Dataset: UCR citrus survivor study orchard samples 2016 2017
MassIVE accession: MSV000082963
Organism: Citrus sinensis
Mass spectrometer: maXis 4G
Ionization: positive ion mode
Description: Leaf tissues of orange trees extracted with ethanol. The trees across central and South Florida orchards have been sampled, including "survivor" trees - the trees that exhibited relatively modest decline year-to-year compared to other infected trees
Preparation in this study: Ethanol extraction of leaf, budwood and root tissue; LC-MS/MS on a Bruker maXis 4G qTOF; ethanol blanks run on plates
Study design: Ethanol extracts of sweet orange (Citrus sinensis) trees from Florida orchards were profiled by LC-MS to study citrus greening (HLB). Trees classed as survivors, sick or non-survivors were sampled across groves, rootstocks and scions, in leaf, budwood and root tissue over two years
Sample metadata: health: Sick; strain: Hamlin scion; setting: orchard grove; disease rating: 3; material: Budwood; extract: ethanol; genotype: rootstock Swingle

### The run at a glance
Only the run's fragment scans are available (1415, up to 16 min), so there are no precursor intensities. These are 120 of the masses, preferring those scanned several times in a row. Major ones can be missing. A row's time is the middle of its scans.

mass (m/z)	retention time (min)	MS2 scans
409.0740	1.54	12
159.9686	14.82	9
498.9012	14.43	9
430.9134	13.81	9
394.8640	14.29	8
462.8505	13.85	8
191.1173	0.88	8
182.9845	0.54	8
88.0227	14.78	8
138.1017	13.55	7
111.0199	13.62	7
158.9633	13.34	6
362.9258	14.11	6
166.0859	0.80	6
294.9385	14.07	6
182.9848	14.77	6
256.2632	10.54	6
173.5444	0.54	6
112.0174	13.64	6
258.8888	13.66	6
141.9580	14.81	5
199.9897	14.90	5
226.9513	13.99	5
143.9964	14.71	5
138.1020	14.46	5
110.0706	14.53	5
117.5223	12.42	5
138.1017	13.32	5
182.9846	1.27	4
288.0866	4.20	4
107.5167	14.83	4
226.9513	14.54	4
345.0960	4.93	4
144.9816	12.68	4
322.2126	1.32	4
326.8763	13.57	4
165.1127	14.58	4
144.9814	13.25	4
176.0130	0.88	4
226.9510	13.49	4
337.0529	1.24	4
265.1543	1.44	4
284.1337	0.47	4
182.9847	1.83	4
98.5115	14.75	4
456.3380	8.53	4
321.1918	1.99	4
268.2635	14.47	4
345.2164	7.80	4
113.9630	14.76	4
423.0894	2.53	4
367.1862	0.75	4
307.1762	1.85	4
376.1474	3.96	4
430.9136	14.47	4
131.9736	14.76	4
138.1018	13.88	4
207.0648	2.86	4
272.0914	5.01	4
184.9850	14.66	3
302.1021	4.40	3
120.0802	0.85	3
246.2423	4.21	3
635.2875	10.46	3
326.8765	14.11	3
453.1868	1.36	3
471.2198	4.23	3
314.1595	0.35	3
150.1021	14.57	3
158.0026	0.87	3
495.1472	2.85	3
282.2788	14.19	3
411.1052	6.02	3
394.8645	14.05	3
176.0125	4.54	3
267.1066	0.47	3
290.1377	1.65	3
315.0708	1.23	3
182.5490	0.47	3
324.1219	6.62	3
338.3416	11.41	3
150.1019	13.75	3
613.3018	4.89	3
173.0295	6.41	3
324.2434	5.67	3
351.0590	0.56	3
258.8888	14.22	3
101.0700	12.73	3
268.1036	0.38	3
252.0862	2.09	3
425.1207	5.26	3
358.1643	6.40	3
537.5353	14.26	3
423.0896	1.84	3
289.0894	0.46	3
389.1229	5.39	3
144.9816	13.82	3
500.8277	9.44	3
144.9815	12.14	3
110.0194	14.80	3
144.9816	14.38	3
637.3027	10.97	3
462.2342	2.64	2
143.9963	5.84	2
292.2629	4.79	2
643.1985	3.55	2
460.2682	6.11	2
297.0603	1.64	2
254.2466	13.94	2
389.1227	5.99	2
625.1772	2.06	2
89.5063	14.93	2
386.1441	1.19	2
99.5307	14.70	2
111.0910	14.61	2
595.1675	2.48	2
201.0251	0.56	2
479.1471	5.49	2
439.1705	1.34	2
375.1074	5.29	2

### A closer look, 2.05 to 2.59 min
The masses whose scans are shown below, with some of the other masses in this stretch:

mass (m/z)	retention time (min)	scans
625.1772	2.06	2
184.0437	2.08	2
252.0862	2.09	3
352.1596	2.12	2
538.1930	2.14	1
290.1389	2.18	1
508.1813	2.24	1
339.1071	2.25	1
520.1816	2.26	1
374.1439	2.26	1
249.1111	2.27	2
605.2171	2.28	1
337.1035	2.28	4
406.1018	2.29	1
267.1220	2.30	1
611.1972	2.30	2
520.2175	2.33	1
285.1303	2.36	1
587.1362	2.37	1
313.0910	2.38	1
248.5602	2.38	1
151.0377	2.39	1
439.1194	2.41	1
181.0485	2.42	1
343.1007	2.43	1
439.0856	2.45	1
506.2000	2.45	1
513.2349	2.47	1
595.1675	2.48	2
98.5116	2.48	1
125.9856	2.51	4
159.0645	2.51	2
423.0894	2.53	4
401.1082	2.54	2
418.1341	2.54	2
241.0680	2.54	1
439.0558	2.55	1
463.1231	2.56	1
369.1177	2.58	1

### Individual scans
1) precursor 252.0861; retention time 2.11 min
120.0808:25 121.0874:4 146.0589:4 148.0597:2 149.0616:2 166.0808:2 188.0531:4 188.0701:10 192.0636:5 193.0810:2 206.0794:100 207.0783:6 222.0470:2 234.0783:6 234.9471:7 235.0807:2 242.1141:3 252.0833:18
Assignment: [M+H]+ of C12H13NO5; best candidate, uncertain: n-carboxyacetyl-d-phenylalanine, O=C(O)CC(=O)NC(Cc1ccccc1)C(=O)O. Likely class: Carboxylic acids and derivatives.
Peak assignments: m/z 120.0808 C8H10N+; m/z 188.0701 C11H10NO2+; m/z 192.0636 C10H10NO3+; m/z 206.0794 C11H12NO3+
Chance of each structure for C12H13NO5 [M+H]+: n-carboxyacetyl-d-phenylalanine, O=C(O)CC(=O)NC(Cc1ccccc1)C(=O)O 0.69; none of these 0.31

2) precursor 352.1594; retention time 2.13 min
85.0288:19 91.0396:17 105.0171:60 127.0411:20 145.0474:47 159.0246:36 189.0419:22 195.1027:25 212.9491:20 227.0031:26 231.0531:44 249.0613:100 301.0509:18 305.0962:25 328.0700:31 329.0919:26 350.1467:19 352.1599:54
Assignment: Composition C14H26NO9+; not identified further. A better scan would help confirm this. Much of the strong signal is not assigned to this ion.

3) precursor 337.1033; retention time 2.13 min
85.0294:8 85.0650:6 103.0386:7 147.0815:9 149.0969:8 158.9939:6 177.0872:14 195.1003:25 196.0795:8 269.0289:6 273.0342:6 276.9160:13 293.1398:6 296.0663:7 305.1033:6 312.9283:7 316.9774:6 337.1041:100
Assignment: Composition C18H18NaO5+; not identified further. Another ion of the same compound would help confirm this.

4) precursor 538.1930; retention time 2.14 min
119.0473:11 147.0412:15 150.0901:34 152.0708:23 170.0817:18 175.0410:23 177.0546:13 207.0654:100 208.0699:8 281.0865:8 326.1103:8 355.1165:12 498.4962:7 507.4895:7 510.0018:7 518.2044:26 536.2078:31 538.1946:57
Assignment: Tentative composition C25H32NO12+.
Peak assignments: m/z 150.0901 C9H12NO+; m/z 152.0708 C8H10NO2+; m/z 170.0817 C8H12NO3+; m/z 177.0546 C10H9O3+; m/z 207.0654 C11H11O4+; m/z 281.0865 C10H17O9+; m/z 326.1103 C11H20NO10+; m/z 355.1165 C20H19O6+; m/z 538.1946 C25H32NO12+ (precursor)

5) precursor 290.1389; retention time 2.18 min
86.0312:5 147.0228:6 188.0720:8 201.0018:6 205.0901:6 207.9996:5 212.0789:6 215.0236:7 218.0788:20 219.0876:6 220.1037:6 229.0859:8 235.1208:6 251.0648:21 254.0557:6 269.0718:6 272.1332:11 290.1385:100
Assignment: C16H20NO4+; most likely C16H19NO4 as [M+H]+. No structure assigned.

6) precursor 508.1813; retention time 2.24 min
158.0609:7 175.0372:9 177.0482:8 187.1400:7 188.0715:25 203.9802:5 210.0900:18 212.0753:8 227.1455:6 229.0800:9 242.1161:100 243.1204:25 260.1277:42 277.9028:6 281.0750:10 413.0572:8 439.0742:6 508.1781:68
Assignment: C24H30NO11+; most likely C24H29NO11 as [M+H]+. No structure assigned. A better scan would help confirm this.
Peak assignments: m/z 158.0609 C10H8NO+; m/z 175.0372 C10H7O3+; m/z 188.0715 C11H10NO2+; m/z 210.0900 C14H12NO+; m/z 212.0753 C6H14NO7+; m/z 242.1161 C15H16NO2+; m/z 260.1277 C15H18NO3+; m/z 508.1781 C24H30NO11+ (precursor)

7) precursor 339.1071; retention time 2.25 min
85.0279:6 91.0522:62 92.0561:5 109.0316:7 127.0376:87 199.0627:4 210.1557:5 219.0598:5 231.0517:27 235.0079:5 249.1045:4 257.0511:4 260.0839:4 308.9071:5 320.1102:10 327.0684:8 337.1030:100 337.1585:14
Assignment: Tentative composition C16H19O8+. A better scan would help confirm this. Much of the strong signal is not assigned to this ion.

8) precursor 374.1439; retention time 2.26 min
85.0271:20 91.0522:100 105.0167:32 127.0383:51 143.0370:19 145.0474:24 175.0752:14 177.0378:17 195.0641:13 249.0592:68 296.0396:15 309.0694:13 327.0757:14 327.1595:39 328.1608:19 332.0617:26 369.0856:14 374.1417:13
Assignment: Composition C16H24NO9+; not identified further. A better scan would help confirm this. Much of the strong signal is not assigned to this ion.

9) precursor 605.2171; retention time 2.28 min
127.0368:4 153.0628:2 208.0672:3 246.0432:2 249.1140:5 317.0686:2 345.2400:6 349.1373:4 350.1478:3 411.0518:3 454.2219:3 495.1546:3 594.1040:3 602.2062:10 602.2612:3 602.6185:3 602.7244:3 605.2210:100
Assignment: Composition C28H38NaO13+; not identified further. A better scan would help confirm this.

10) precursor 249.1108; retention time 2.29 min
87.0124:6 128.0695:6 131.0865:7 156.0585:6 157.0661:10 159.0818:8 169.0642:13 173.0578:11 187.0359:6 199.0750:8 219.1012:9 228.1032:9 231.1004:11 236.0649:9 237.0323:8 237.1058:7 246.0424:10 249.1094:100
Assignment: Tentative composition C14H17O4+.

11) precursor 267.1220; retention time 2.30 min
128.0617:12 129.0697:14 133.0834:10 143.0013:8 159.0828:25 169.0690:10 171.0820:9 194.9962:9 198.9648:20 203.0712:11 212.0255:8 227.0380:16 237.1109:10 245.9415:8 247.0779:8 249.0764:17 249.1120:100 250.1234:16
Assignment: Tentative composition C14H19O5+.
Peak assignments: m/z 129.0697 C10H9+; m/z 203.0712 C12H11O3+; m/z 237.1109 C13H17O4+; m/z 249.1120 C14H17O4+

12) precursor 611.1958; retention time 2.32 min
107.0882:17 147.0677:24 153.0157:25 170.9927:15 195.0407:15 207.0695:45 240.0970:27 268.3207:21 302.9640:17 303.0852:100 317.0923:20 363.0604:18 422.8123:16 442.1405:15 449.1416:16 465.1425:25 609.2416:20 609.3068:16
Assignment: Tentatively Hesperidin, COc1ccc(C2CC(=O)c3c(O)cc(OC4OC(COC5OC(C)C(O)C(O)C5O)C(O)C(O)C4O)cc3O2)cc1O or a related isomer (C28H34O15, [M+H]+).

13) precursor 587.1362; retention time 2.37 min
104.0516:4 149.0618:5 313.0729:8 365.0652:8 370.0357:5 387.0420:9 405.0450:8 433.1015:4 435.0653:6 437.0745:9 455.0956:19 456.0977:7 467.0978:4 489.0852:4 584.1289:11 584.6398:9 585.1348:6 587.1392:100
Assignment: Tentative composition C26H28NaO14+.
Peak assignments: m/z 435.0653 C21H16NaO9+; m/z 437.0745 C19H17O12+

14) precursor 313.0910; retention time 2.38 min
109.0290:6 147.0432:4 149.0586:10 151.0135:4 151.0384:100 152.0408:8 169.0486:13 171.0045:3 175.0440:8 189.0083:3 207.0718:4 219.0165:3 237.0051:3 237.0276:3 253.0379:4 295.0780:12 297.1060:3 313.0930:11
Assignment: C14H17O8+; most likely C14H16O8 as [M+H]+. No structure assigned.
Peak assignments: m/z 109.0290 C6H5O2+; m/z 147.0432 C9H7O2+; m/z 149.0586 C9H9O2+; m/z 151.0384 C8H7O3+; m/z 169.0486 C8H9O4+; m/z 313.0930 C14H17O8+ (precursor)

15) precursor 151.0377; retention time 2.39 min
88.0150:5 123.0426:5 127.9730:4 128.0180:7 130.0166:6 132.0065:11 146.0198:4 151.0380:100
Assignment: Tentative composition C8H7O3+. A better scan would help confirm this.

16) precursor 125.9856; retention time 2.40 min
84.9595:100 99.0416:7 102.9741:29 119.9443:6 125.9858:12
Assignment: Likely calcium adduct ion: CaC3H4NO2+. A better scan would help confirm this.

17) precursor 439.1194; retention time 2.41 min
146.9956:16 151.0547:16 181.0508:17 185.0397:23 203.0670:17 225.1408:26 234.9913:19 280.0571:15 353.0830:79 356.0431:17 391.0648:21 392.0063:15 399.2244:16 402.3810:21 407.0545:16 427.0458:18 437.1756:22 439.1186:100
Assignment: Tentative composition C18H24NaO11+. A better scan would help confirm this.

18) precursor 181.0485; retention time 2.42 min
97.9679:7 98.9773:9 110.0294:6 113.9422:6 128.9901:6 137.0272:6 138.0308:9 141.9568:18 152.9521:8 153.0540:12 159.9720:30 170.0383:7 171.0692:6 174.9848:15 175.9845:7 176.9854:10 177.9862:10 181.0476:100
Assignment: Tentative composition C9H9O4+. A better scan would help confirm this.

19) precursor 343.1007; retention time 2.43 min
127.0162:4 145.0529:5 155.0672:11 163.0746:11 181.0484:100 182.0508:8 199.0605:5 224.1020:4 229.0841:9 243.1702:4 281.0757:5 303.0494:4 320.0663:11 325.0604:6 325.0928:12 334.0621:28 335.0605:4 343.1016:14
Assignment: Tentative composition C15H19O9+.
Peak assignments: m/z 163.0746 C10H11O2+; m/z 181.0484 C9H9O4+; m/z 199.0605 C9H11O5+; m/z 229.0841 C14H13O3+; m/z 325.0928 C15H17O8+; m/z 343.1016 C15H19O9+ (precursor)

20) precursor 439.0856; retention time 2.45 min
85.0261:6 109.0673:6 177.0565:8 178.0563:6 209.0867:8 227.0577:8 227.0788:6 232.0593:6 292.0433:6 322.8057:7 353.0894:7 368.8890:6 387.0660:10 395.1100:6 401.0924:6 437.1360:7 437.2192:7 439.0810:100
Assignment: Composition C17H20NaO12+; not identified further. A better scan would help confirm this.

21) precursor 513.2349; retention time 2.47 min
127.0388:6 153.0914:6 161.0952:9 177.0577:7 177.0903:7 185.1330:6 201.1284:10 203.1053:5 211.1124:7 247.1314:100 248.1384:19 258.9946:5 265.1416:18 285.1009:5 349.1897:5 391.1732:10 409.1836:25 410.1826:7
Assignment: C25H37O11+; most likely C25H36O11 as [M+H]+. No structure assigned.
Peak assignments: m/z 127.0388 C6H7O3+; m/z 153.0914 C9H13O2+; m/z 161.0952 C11H13O+; m/z 177.0903 C11H13O2+; m/z 185.1330 C14H17+; m/z 201.1284 C14H17O+; m/z 203.1053 C13H15O2+; m/z 211.1124 C15H15O+; m/z 247.1314 C15H19O3+; m/z 265.1416 C15H21O4+; m/z 391.1732 C21H27O7+; m/z 409.1836 C21H29O8+

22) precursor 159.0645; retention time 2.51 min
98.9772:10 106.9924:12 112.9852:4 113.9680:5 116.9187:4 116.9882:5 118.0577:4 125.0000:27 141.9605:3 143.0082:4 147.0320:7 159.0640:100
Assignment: Tentative composition C7H11O4+. A better scan would help confirm this.

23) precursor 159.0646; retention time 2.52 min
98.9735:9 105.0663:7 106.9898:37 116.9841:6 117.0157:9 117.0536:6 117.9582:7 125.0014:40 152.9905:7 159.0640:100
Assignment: Composition C7H11O4+; not identified further. A better scan would help confirm this.

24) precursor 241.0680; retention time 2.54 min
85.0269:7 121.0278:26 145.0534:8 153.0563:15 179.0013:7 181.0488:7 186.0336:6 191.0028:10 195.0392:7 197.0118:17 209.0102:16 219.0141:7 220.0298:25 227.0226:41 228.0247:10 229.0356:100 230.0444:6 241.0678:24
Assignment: Tentative composition C9H14NaO6+. A better scan would help confirm this. Much of the strong signal is not assigned to this ion.

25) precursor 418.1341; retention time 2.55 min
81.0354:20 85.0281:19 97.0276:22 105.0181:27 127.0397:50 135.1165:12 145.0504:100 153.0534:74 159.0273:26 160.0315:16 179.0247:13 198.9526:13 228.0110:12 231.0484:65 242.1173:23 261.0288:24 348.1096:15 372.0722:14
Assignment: Tentative composition C17H24NO11+.
Peak assignments: m/z 85.0281 C4H5O2+; m/z 97.0276 C5H5O2+; m/z 105.0181 C3H5O4+; m/z 127.0397 C6H7O3+; m/z 135.1165 C10H15+; m/z 145.0504 C6H9O4+; m/z 153.0534 C8H9O3+; m/z 159.0273 C6H7O5+; m/z 231.0484 C9H11O7+; m/z 242.1173 C15H16NO2+

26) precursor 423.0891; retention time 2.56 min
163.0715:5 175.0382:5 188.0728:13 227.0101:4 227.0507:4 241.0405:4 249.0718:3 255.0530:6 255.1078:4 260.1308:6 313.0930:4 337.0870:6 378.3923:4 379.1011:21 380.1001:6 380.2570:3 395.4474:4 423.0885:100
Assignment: Tentative composition C17H20NaO11+. A better scan would help confirm this.

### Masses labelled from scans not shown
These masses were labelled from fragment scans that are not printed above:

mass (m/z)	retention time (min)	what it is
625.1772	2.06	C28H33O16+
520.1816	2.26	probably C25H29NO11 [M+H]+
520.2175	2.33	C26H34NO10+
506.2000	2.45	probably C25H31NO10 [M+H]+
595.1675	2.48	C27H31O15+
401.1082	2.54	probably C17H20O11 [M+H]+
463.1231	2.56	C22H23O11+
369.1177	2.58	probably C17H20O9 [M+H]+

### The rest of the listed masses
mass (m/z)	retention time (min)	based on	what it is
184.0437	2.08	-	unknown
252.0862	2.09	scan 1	tentatively n-carboxyacetyl-d-phenylalanine, C12H13NO5 [M+H]+
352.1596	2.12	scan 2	probably C14H26NO9+ (the spectrum may be mixed)
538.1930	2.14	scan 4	tentatively C25H32NO12+
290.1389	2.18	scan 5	probably C16H19NO4 [M+H]+
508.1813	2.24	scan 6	probably C24H29NO11 [M+H]+
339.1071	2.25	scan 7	tentatively C16H19O8+ (the spectrum may be mixed)
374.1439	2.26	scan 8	probably C16H24NO9+ (the spectrum may be mixed)
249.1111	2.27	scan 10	tentatively C14H17O4+
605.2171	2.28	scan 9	probably C28H38NaO13+
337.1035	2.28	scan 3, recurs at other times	probably C18H18NaO5+ (perhaps background, or a peak's tail)
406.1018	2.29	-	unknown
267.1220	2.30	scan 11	tentatively C14H19O5+
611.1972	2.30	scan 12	tentatively Hesperidin or an isomer, C28H34O15 [M+H]+
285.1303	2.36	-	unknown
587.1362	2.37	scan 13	tentatively C26H28NaO14+
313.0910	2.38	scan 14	probably C14H16O8 [M+H]+
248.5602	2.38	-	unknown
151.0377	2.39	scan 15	tentatively C8H7O3+
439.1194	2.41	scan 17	tentatively C18H24NaO11+
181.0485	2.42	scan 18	tentatively C9H9O4+
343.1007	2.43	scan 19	tentatively C15H19O9+
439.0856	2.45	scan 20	probably C17H20NaO12+
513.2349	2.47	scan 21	probably C25H36O11 [M+H]+
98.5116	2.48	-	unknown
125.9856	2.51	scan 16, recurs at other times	probably a calcium adduct ion (perhaps background, or a peak's tail)
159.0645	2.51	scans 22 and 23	tentatively C7H11O4+
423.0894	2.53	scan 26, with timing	probably [M+Na]+ of the molecule that gives 401.1082 (C17H20O11)
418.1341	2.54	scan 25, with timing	probably [M+NH4]+ of the molecule that gives 401.1082 (C17H20O11)
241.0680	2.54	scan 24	tentatively C9H14NaO6+ (the spectrum may be mixed)
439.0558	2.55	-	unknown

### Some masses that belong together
- At 2.54 min, 3 masses probably come from one molecule, C17H20O11: 401.1082 [M+H]+, 423.0894 [M+Na]+ and 418.1341 [M+NH4]+.